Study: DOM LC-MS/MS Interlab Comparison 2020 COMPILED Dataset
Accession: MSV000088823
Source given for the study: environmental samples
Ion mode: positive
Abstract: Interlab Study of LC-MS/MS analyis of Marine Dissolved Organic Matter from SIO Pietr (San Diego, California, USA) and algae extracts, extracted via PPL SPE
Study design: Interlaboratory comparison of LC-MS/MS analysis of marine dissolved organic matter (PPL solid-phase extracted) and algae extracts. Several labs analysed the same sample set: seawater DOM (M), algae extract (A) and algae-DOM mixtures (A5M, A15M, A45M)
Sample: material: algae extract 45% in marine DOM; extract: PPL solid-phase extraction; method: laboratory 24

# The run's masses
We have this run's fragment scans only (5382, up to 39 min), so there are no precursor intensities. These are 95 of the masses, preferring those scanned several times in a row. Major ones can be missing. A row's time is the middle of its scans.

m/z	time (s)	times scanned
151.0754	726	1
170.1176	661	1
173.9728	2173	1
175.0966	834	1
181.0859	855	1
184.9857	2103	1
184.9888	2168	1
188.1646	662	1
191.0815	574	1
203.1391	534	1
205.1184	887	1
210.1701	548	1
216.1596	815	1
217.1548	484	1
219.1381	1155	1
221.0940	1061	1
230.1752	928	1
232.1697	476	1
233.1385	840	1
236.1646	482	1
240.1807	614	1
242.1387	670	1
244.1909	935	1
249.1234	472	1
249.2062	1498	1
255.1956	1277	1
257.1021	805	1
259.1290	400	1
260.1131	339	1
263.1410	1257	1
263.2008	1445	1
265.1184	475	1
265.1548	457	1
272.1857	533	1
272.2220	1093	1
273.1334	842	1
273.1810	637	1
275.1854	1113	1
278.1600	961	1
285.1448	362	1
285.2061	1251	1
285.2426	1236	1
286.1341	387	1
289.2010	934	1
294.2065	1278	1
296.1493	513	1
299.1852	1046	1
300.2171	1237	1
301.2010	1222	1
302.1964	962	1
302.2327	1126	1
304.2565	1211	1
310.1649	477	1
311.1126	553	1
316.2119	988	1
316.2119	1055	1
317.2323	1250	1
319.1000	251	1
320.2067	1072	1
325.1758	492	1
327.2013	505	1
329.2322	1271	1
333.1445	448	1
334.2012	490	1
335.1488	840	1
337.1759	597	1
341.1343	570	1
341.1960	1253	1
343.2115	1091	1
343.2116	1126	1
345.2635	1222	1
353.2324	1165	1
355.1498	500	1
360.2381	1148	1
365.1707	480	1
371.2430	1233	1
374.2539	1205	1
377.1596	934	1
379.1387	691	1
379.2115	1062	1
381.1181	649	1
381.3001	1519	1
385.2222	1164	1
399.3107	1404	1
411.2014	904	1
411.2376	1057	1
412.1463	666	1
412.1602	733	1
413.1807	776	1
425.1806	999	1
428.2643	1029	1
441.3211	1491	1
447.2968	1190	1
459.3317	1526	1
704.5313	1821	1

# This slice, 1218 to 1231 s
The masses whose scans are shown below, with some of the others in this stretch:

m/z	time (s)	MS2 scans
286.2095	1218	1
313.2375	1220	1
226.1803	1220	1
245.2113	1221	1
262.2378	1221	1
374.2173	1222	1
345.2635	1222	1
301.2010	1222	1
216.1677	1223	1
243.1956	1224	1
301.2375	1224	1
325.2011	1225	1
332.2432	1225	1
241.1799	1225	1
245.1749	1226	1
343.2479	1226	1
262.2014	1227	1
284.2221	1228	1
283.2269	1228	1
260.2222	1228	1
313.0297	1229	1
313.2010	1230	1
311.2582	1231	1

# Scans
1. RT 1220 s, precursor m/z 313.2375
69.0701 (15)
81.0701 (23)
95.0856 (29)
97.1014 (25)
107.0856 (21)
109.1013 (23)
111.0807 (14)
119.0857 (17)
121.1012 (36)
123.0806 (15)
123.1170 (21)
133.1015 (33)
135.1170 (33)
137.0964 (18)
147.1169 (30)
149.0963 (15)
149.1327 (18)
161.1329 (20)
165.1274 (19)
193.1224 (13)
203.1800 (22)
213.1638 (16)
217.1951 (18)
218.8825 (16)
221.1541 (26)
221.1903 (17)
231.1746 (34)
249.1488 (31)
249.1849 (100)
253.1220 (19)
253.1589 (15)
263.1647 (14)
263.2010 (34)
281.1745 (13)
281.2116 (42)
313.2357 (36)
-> Likely formula C18H32O4 ([M+H]+, ion C18H33O4+).
Ranked candidates for C18H32O4 [M+H]+:
  dimethyl (E)-hexadec-7-enedioate, COC(=O)CCCCCC=CCCCCCCCC(=O)OC 0.35
  something else 0.65
Annotated peaks:
  69.0701 C5H9+
  81.0701 C6H9+
  95.0856 C7H11+
  97.1014 C7H13+
  107.0856 C8H11+
  109.1013 C8H13+
  111.0807 C7H11O+
  119.0857 C9H11+
  121.1012 C9H13+
  123.0806 C8H11O+
  123.1170 C9H15+
  133.1015 C10H13+
  135.1170 C10H15+
  137.0964 C9H13O+
  147.1169 C11H15+
  149.0963 C10H13O+
  149.1327 C11H17+
  161.1329 C12H17+
  165.1274 C11H17O+
  203.1800 C15H23+
  213.1638 C16H21+
  217.1951 C16H25+
  221.1903 C15H25O+ (C3H8O3 lost)
  231.1746 C16H23O+
  249.1849 C16H25O2+
  263.2010 C17H27O2+
  281.2116 C17H29O3+ (CH4O lost)
  313.2357 C18H33O4+ precursor

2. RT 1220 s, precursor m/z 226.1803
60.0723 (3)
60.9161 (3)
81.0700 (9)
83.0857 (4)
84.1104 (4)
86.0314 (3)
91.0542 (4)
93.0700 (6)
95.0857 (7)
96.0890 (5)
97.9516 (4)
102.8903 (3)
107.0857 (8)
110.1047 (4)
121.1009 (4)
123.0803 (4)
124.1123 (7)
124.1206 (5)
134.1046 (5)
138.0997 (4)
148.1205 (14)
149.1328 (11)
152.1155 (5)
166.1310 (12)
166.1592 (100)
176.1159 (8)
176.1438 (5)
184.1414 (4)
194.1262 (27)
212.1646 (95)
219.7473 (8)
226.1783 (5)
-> The ion is C13H24NO2+.
Ranked candidates for C13H23NO2 [M+H]+:
  methyl 11-cyanoundecanoate, COC(=O)CCCCCCCCCCC#N 0.15
  something else 0.85
Annotated peaks:
  81.0700 C6H9+
  83.0857 C6H11+
  91.0542 C7H7+
  93.0700 C7H9+
  95.0857 C7H11+
  107.0857 C8H11+
  123.0803 C8H11O+
  124.1123 C8H14N+
  149.1328 C11H17+ (C2H7NO2 lost)
  166.1592 C11H20N+ (C2H4O2 lost)
  176.1438 C12H18N+
  212.1646 C12H22NO2+ (CH2 lost)
  226.1783 C13H24NO2+ precursor

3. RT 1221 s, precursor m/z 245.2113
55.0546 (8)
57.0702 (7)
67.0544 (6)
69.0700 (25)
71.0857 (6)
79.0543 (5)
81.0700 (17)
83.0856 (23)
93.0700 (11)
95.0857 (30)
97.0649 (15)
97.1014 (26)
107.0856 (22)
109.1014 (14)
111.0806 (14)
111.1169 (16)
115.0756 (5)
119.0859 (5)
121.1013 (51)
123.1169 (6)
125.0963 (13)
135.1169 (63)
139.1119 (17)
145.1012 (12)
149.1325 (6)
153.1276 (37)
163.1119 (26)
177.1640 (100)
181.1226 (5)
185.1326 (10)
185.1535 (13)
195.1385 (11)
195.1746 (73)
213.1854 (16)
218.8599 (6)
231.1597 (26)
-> Likely formula C14H28O3 ([M+H]+, ion C14H29O3+).
Annotated peaks:
  55.0546 C4H7+
  57.0702 C4H9+
  67.0544 C5H7+
  69.0700 C5H9+
  71.0857 C5H11+
  79.0543 C6H7+
  81.0700 C6H9+
  83.0856 C6H11+
  93.0700 C7H9+
  95.0857 C7H11+
  97.0649 C6H9O+
  97.1014 C7H13+
  107.0856 C8H11+
  109.1014 C8H13+
  111.0806 C7H11O+
  111.1169 C8H15+
  115.0756 C6H11O2+
  119.0859 C9H11+
  121.1013 C9H13+
  123.1169 C9H15+
  125.0963 C8H13O+
  149.1325 C11H17+
  177.1640 C13H21+
  185.1535 C11H21O2+ (C3H8O lost)
  195.1746 C13H23O+
  213.1854 C13H25O2+ (CH4O lost)

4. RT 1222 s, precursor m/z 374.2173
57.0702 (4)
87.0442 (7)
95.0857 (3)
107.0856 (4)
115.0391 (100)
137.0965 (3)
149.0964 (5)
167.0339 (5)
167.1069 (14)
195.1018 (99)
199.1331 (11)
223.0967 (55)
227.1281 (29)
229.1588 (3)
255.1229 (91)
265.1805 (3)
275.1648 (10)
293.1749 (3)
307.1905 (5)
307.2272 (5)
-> Likely formula C18H28O7 ([M+NH4]+, ion C18H32NO7+).
Annotated peaks:
  57.0702 C4H9+
  87.0442 C4H7O2+
  107.0856 C8H11+
  115.0391 C5H7O3+
  149.0964 C10H13O+
  167.0339 C8H7O4+
  167.1069 C10H15O2+
  195.1018 C11H15O3+
  199.1331 C11H19O3+
  227.1281 C12H19O4+
  255.1229 C13H19O5+
  275.1648 C17H23O3+

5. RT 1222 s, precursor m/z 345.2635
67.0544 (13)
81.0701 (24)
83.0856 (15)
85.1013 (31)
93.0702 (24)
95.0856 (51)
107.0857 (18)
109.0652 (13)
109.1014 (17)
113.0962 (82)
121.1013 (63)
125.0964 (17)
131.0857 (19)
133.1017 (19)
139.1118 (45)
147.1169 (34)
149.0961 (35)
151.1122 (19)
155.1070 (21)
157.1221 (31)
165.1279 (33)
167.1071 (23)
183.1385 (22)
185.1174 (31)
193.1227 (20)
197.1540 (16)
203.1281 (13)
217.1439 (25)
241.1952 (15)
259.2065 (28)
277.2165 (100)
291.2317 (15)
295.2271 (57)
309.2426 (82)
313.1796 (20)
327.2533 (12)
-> Tentatively the lipid FA 18:1;O3 methyl ester (C19H36O5, [M+H]+).
Annotated peaks:
  67.0544 C5H7+
  81.0701 C6H9+
  83.0856 C6H11+
  85.1013 C6H13+
  93.0702 C7H9+
  95.0856 C7H11+
  107.0857 C8H11+
  109.0652 C7H9O+
  109.1014 C8H13+
  113.0962 C7H13O+
  121.1013 C9H13+
  125.0964 C8H13O+
  131.0857 C10H11+
  133.1017 C10H13+
  139.1118 C9H15O+
  147.1169 C11H15+
  149.0961 C10H13O+
  151.1122 C10H15O+
  155.1070 C9H15O2+
  157.1221 C9H17O2+
  165.1279 C11H17O+
  167.1071 C10H15O2+
  183.1385 C11H19O2+
  185.1174 C10H17O3+
  197.1540 C12H21O2+
  203.1281 C10H19O4+
  217.1439 C11H21O4+
  241.1952 C18H25+
  259.2065 C18H27O+
  277.2165 C18H29O2+
  291.2317 C19H31O2+ (3 H2O lost)
  295.2271 C18H31O3+
  309.2426 C19H33O3+ (2 H2O lost)
  327.2533 C19H35O4+ (H2O lost)

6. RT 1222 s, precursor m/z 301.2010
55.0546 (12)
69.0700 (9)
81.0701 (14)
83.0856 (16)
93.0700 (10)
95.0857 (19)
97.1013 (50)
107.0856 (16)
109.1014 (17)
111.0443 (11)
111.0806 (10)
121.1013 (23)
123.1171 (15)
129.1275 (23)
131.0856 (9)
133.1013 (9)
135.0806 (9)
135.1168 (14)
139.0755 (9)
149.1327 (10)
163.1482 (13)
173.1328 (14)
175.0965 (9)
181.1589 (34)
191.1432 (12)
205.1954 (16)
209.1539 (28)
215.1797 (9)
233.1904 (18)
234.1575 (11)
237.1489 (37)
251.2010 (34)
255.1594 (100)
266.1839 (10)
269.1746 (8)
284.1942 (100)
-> Likely formula C16H28O5 ([M+H]+, ion C16H29O5+).
Annotated peaks:
  55.0546 C4H7+
  69.0700 C5H9+
  81.0701 C6H9+
  83.0856 C6H11+
  93.0700 C7H9+
  95.0857 C7H11+
  97.1013 C7H13+
  107.0856 C8H11+
  109.1014 C8H13+
  111.0443 C6H7O2+
  111.0806 C7H11O+
  121.1013 C9H13+
  123.1171 C9H15+
  129.1275 C8H17O+
  131.0856 C10H11+
  133.1013 C10H13+
  135.0806 C9H11O+
  135.1168 C10H15+
  139.0755 C8H11O2+
  149.1327 C11H17+
  163.1482 C12H19+
  173.1328 C13H17+
  175.0965 C8H15O4+
  181.1589 C12H21O+
  191.1432 C13H19O+
  205.1954 C15H25+ (CH4O5 lost)
  209.1539 C13H21O2+ (C3H8O3 lost)
  237.1489 C14H21O3+
  255.1594 C14H23O4+ (C2H6O lost)
  269.1746 C15H25O4+ (CH4O lost)

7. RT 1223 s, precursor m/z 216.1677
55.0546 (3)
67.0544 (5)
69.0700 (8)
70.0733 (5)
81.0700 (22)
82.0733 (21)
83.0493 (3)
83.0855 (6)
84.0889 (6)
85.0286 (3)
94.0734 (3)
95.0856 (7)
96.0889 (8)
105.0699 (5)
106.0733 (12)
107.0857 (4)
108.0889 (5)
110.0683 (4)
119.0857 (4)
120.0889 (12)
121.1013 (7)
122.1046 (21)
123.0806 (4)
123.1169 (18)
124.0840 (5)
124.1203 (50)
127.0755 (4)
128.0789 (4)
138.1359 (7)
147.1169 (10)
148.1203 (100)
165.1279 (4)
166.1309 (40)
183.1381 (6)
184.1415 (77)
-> The ion is C12H23O3+. What was isolated is the M+1 isotope of that ion.

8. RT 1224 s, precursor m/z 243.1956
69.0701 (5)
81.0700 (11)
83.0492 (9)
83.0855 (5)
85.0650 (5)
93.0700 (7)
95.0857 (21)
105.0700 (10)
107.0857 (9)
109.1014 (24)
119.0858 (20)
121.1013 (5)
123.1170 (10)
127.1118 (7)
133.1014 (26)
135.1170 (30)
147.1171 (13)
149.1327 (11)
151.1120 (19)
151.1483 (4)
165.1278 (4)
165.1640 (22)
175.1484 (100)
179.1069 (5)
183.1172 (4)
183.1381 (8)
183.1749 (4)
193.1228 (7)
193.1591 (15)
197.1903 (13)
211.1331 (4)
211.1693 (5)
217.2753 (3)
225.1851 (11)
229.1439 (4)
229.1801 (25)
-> Likely formula C14H26O3 ([M+H]+, ion C14H27O3+).
Annotated peaks:
  69.0701 C5H9+
  81.0700 C6H9+
  83.0492 C5H7O+
  83.0855 C6H11+
  85.0650 C5H9O+
  93.0700 C7H9+
  95.0857 C7H11+
  105.0700 C8H9+
  107.0857 C8H11+
  109.1014 C8H13+
  119.0858 C9H11+
  121.1013 C9H13+
  123.1170 C9H15+
  127.1118 C8H15O+
  133.1014 C10H13+
  147.1171 C11H15+
  149.1327 C11H17+
  165.1640 C12H21+ (C2H6O3 lost)
  175.1484 C13H19+
  183.1381 C11H19O2+ (C3H8O lost)
  183.1749 C12H23O+ (C2H4O2 lost)
  193.1591 C13H21O+
  197.1903 C13H25O+ (CH2O2 lost)
  211.1693 C13H23O2+ (CH4O lost)
  225.1851 C14H25O2+ (H2O lost)
  229.1801 C13H25O3+ (CH2 lost)

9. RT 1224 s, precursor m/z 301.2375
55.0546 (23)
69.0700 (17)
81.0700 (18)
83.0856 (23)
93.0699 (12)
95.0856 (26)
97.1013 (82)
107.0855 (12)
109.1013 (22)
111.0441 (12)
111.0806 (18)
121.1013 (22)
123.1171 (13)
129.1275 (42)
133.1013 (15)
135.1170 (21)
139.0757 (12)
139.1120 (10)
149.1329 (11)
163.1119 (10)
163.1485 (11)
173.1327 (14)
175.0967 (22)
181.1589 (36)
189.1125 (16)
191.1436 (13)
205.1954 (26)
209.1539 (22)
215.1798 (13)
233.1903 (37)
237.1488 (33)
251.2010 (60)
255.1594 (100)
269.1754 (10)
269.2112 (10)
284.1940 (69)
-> Ion formula probably C17H33O4+.
Annotated peaks:
  55.0546 C4H7+
  69.0700 C5H9+
  81.0700 C6H9+
  83.0856 C6H11+
  93.0699 C7H9+
  95.0856 C7H11+
  97.1013 C7H13+
  107.0855 C8H11+
  109.1013 C8H13+
  111.0441 C6H7O2+
  111.0806 C7H11O+
  121.1013 C9H13+
  123.1171 C9H15+
  129.1275 C8H17O+
  133.1013 C10H13+
  135.1170 C10H15+
  139.0757 C8H11O2+
  139.1120 C9H15O+
  149.1329 C11H17+
  163.1119 C11H15O+
  163.1485 C12H19+
  175.0967 C8H15O4+
  181.1589 C12H21O+
  189.1125 C9H17O4+
  205.1954 C15H25+
  215.1798 C16H23+
  233.1903 C16H25O+
  251.2010 C16H27O2+
  269.2112 C16H29O3+ (CH4O lost)

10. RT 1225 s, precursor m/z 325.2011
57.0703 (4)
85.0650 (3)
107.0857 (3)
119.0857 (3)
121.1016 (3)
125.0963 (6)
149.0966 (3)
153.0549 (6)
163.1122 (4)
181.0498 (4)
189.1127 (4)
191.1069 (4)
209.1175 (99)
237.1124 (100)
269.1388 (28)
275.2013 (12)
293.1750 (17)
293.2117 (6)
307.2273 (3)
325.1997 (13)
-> Likely formula C18H28O5 ([M+H]+, ion C18H29O5+).
Annotated peaks:
  57.0703 C4H9+
  125.0963 C8H13O+
  153.0549 C8H9O3+
  163.1122 C11H15O+
  181.0498 C9H9O4+
  191.1069 C12H15O2+
  209.1175 C12H17O3+
  237.1124 C13H17O4+ (C5H12O lost)
  269.1388 C14H21O5+ (C4H8 lost)
  293.1750 C17H25O4+ (CH4O lost)
  325.1997 C18H29O5+ precursor

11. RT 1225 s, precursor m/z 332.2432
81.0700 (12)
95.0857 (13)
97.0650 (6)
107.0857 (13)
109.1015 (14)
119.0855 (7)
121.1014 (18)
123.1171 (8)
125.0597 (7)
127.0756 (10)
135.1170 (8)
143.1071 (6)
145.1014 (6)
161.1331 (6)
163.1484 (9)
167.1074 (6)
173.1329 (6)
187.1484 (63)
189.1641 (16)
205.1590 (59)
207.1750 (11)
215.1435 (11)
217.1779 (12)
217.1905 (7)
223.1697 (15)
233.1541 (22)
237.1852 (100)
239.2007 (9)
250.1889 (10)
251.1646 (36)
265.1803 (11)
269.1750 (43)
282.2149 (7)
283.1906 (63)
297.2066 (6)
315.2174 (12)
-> The ion is C17H34NO5+.
Annotated peaks:
  81.0700 C6H9+
  95.0857 C7H11+
  97.0650 C6H9O+
  107.0857 C8H11+
  109.1015 C8H13+
  119.0855 C9H11+
  121.1014 C9H13+
  123.1171 C9H15+
  125.0597 C7H9O2+
  127.0756 C7H11O2+
  135.1170 C10H15+
  143.1071 C8H15O2+
  145.1014 C11H13+
  161.1331 C12H17+
  163.1484 C12H19+
  167.1074 C10H15O2+
  173.1329 C13H17+
  187.1484 C14H19+
  189.1641 C14H21+
  205.1590 C14H21O+
  207.1750 C14H23O+
  215.1435 C15H19O+
  223.1697 C14H23O2+
  233.1541 C15H21O2+
  237.1852 C15H25O2+
  239.2007 C15H27O2+ (C2H7NO3 lost)
  251.1646 C15H23O3+
  265.1803 C16H25O3+
  269.1750 C15H25O4+
  283.1906 C16H27O4+
  297.2066 C17H29O4+ (H2O + NH3 lost)
  315.2174 C17H31O5+ (NH3 lost)

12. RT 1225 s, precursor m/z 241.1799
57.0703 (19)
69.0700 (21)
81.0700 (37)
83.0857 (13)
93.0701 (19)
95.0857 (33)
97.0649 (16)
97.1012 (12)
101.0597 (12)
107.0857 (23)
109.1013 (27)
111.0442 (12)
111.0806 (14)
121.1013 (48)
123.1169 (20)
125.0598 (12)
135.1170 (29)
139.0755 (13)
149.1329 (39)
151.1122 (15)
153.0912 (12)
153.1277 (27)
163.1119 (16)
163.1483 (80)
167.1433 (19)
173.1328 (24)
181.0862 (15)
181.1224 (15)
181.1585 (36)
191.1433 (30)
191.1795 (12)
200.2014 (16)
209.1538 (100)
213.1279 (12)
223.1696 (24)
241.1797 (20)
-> Likely formula C14H24O3 ([M+H]+, ion C14H25O3+).
Annotated peaks:
  57.0703 C4H9+
  69.0700 C5H9+
  81.0700 C6H9+
  83.0857 C6H11+
  93.0701 C7H9+
  95.0857 C7H11+
  97.0649 C6H9O+
  97.1012 C7H13+
  101.0597 C5H9O2+
  107.0857 C8H11+
  109.1013 C8H13+
  111.0442 C6H7O2+
  111.0806 C7H11O+
  121.1013 C9H13+
  123.1169 C9H15+
  125.0598 C7H9O2+
  135.1170 C10H15+
  139.0755 C8H11O2+
  149.1329 C11H17+ (C3H8O3 lost)
  151.1122 C10H15O+ (C4H10O2 lost)
  153.0912 C9H13O2+ (C5H12O lost)
  153.1277 C10H17O+ (C4H8O2 lost)
  163.1119 C11H15O+
  163.1483 C12H19+ (C2H6O3 lost)
  167.1433 C11H19O+ (C3H6O2 lost)
  173.1328 C13H17+
  181.1224 C11H17O2+ (C3H8O lost)
  181.1585 C12H21O+ (C2H4O2 lost)
  191.1433 C13H19O+
  209.1538 C13H21O2+ (CH4O lost)
  223.1696 C14H23O2+ (H2O lost)
  241.1797 C14H25O3+ precursor

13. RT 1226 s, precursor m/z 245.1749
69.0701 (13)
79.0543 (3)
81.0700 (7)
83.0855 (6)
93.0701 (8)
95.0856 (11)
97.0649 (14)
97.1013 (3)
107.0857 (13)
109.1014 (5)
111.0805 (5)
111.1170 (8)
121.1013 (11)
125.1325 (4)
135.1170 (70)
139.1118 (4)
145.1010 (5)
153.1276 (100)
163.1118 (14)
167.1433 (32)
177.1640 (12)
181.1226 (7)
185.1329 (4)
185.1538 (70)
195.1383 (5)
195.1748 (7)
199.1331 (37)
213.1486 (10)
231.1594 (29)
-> Likely formula C13H24O4 ([M+H]+, ion C13H25O4+). Likely class: Fatty Acyls.
Ranked candidates for C13H24O4 [M+H]+:
  Dimethyl undecanedioate, COC(=O)CCCCCCCCCC(=O)OC 0.14
  12-methoxy-12-oxododecanoic acid, COC(=O)CCCCCCCCCCC(=O)O 0.04
  something else 0.82
Annotated peaks:
  69.0701 C5H9+
  81.0700 C6H9+
  83.0855 C6H11+
  93.0701 C7H9+
  95.0856 C7H11+
  97.0649 C6H9O+
  107.0857 C8H11+
  109.1014 C8H13+
  111.0805 C7H11O+
  111.1170 C8H15+
  121.1013 C9H13+
  135.1170 C10H15+
  139.1118 C9H15O+
  145.1010 C11H13+
  153.1276 C10H17O+ (C3H8O3 lost)
  163.1118 C11H15O+
  167.1433 C11H19O+ (C2H6O3 lost)
  181.1226 C11H17O2+
  185.1538 C11H21O2+ (C2H4O2 lost)
  195.1383 C12H19O2+
  199.1331 C11H19O3+ (C2H6O lost)
  213.1486 C12H21O3+ (CH4O lost)
  231.1594 C12H23O4+ (CH2 lost)

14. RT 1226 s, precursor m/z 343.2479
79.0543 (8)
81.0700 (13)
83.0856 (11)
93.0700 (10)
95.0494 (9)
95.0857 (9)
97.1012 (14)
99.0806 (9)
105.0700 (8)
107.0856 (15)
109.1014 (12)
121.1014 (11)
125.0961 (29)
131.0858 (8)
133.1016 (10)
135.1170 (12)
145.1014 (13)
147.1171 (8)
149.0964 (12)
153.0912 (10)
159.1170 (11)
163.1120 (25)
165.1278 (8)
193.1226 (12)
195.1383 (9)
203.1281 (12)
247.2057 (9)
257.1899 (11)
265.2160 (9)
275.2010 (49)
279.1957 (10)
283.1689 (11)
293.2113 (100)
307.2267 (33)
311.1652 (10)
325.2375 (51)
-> Tentatively the lipid FA 18:2;O3 methyl ester (C19H34O5, [M+H]+).
Annotated peaks:
  79.0543 C6H7+
  81.0700 C6H9+
  83.0856 C6H11+
  93.0700 C7H9+
  95.0494 C6H7O+
  95.0857 C7H11+
  97.1012 C7H13+
  99.0806 C6H11O+
  105.0700 C8H9+
  107.0856 C8H11+
  109.1014 C8H13+
  121.1014 C9H13+
  125.0961 C8H13O+
  131.0858 C10H11+
  133.1016 C10H13+
  135.1170 C10H15+
  145.1014 C11H13+
  147.1171 C11H15+
  149.0964 C10H13O+
  153.0912 C9H13O2+
  159.1170 C12H15+
  163.1120 C11H15O+
  165.1278 C11H17O+
  195.1383 C12H19O2+
  203.1281 C10H19O4+
  247.2057 C17H27O+
  257.1899 C18H25O+
  265.2160 C17H29O2+ (C2H6O3 lost)
  275.2010 C18H27O2+
  279.1957 C17H27O3+
  293.2113 C18H29O3+
  307.2267 C19H31O3+ (2 H2O lost)
  325.2375 C19H33O4+ (H2O lost)

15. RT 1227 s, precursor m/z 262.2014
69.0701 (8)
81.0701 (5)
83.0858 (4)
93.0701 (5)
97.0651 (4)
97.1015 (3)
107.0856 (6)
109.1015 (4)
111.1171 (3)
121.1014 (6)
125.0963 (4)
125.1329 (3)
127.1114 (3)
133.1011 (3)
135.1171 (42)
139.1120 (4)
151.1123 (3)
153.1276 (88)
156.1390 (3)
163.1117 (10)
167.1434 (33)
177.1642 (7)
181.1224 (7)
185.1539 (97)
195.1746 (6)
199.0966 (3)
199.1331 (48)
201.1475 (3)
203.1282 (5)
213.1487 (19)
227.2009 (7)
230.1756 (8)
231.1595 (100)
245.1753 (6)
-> Likely formula C13H24O4 ([M+NH4]+, ion C13H28NO4+).
Annotated peaks:
  69.0701 C5H9+
  81.0701 C6H9+
  93.0701 C7H9+
  97.0651 C6H9O+
  107.0856 C8H11+
  109.1015 C8H13+
  121.1014 C9H13+
  125.0963 C8H13O+
  135.1171 C10H15+
  153.1276 C10H17O+
  163.1117 C11H15O+
  167.1434 C11H19O+
  181.1224 C11H17O2+
  185.1539 C11H21O2+ (C2H7NO2 lost)
  199.1331 C11H19O3+
  203.1282 C10H19O4+ (C3H9N lost)
  213.1487 C12H21O3+
  230.1756 C12H24NO3+ (CH4O lost)
  231.1595 C12H23O4+ (CH5N lost)
  245.1753 C13H25O4+ (NH3 lost)

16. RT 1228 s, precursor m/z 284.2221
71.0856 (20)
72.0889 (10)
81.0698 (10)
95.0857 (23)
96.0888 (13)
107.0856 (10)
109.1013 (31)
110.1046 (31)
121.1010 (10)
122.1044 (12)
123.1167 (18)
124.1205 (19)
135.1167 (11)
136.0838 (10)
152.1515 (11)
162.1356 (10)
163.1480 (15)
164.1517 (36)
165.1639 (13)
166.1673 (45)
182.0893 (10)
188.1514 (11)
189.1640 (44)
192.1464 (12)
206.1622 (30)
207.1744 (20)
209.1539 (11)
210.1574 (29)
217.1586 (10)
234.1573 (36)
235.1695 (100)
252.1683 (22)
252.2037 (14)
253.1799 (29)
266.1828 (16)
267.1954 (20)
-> Likely formula C16H26O3 ([M+NH4]+, ion C16H30NO3+).
Annotated peaks:
  71.0856 C5H11+
  81.0698 C6H9+
  95.0857 C7H11+
  107.0856 C8H11+
  109.1013 C8H13+
  121.1010 C9H13+
  123.1167 C9H15+
  135.1167 C10H15+
  163.1480 C12H19+
  165.1639 C12H21+
  189.1640 C14H21+
  207.1744 C14H23O+ (C2H7NO2 lost)
  209.1539 C13H21O2+ (C3H9NO lost)
  217.1586 C15H21O+
  235.1695 C15H23O2+
  253.1799 C15H25O3+ (CH5N lost)
  267.1954 C16H27O3+ (NH3 lost)

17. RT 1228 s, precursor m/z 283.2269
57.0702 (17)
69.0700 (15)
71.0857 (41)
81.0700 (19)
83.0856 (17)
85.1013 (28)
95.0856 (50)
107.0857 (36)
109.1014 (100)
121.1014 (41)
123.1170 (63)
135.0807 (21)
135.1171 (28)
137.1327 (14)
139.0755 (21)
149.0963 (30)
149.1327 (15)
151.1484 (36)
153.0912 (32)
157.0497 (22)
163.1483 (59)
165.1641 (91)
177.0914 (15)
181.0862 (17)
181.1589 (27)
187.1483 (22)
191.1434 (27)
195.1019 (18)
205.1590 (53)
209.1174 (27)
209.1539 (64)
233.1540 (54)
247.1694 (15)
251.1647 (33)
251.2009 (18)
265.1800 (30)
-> Ion formula probably C17H31O3+.
Annotated peaks:
  57.0702 C4H9+
  69.0700 C5H9+
  71.0857 C5H11+
  81.0700 C6H9+
  83.0856 C6H11+
  85.1013 C6H13+
  95.0856 C7H11+
  107.0857 C8H11+
  109.1014 C8H13+
  121.1014 C9H13+
  123.1170 C9H15+
  135.0807 C9H11O+
  135.1171 C10H15+
  137.1327 C10H17+
  139.0755 C8H11O2+
  149.0963 C10H13O+
  149.1327 C11H17+
  151.1484 C11H19+
  153.0912 C9H13O2+
  163.1483 C12H19+
  165.1641 C12H21+
  181.1589 C12H21O+
  187.1483 C14H19+
  205.1590 C14H21O+
  209.1539 C13H21O2+ (C4H10O lost)
  251.2009 C16H27O2+ (CH4O lost)

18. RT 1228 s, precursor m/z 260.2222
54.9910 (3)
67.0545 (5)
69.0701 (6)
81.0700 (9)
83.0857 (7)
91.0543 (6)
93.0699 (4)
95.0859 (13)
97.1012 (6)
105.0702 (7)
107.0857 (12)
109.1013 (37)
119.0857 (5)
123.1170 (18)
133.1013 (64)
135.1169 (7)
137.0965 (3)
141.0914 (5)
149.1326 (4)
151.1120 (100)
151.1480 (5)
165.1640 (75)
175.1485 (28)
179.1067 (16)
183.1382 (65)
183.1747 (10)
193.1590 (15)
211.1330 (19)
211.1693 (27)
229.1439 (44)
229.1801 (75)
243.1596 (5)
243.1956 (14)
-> Likely formula C14H26O3 ([M+NH4]+, ion C14H30NO3+).
Annotated peaks:
  67.0545 C5H7+
  69.0701 C5H9+
  81.0700 C6H9+
  83.0857 C6H11+
  91.0543 C7H7+
  93.0699 C7H9+
  95.0859 C7H11+
  97.1012 C7H13+
  105.0702 C8H9+
  107.0857 C8H11+
  109.1013 C8H13+
  119.0857 C9H11+
  123.1170 C9H15+
  133.1013 C10H13+
  135.1169 C10H15+
  141.0914 C8H13O2+
  151.1480 C11H19+
  165.1640 C12H21+
  175.1485 C13H19+
  183.1382 C11H19O2+
  183.1747 C12H23O+ (C2H7NO2 lost)
  193.1590 C13H21O+
  211.1693 C13H23O2+
  229.1801 C13H25O3+ (CH5N lost)
  243.1956 C14H27O3+ (NH3 lost)

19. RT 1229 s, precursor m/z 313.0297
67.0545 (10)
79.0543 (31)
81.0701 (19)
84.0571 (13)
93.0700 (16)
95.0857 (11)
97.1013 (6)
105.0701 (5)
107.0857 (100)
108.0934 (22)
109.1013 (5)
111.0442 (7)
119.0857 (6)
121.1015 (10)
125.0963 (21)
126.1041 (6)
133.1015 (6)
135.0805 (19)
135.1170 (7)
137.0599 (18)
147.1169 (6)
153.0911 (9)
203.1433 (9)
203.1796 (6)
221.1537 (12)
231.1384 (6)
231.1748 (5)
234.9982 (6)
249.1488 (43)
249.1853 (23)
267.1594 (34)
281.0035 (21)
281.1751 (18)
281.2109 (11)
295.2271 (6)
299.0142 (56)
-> Ion formula probably C7H15NaO10P+. The call may need more than this one scan. Much of the strong signal is not assigned to this ion.

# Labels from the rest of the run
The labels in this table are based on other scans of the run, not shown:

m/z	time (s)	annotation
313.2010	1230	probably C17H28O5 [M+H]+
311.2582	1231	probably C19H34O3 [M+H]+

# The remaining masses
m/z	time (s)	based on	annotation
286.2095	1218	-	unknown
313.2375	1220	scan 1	probably C18H32O4 [M+H]+
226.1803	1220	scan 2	C13H24NO2+
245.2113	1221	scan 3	probably C14H28O3 [M+H]+
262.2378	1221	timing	probably [M+NH4]+ of the molecule that gives 245.2113 (C14H28O3)
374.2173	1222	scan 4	probably C18H28O7 [M+NH4]+
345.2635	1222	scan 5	tentatively FA 18:1;O3 methyl ester, C19H36O5 [M+H]+
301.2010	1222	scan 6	probably C16H28O5 [M+H]+
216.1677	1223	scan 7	perhaps an isotope peak of C12H23O3+
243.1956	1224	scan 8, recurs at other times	probably C14H26O3 [M+H]+ (perhaps background, or a peak's tail)
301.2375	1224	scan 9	tentatively C17H33O4+
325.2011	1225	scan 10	probably C18H28O5 [M+H]+
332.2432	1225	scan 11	C17H34NO5+
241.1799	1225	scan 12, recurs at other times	probably C14H24O3 [M+H]+ (perhaps background, or a peak's tail)
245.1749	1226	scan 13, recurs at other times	probably C13H24O4 [M+H]+ (perhaps background, or a peak's tail)
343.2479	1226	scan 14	tentatively FA 18:2;O3 methyl ester, C19H34O5 [M+H]+
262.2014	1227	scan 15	probably C13H24O4 [M+NH4]+
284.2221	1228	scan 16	probably C16H26O3 [M+NH4]+
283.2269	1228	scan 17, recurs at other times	tentatively C17H31O3+ (perhaps background, or a peak's tail)
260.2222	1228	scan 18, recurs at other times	probably C14H26O3 [M+NH4]+ (perhaps background, or a peak's tail)
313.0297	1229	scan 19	tentatively C7H15NaO10P+ (the spectrum may be mixed)

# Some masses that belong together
- At 1221 s, 2 masses probably come from one molecule, C14H28O3: 245.2113 [M+H]+ and 262.2378 [M+NH4]+.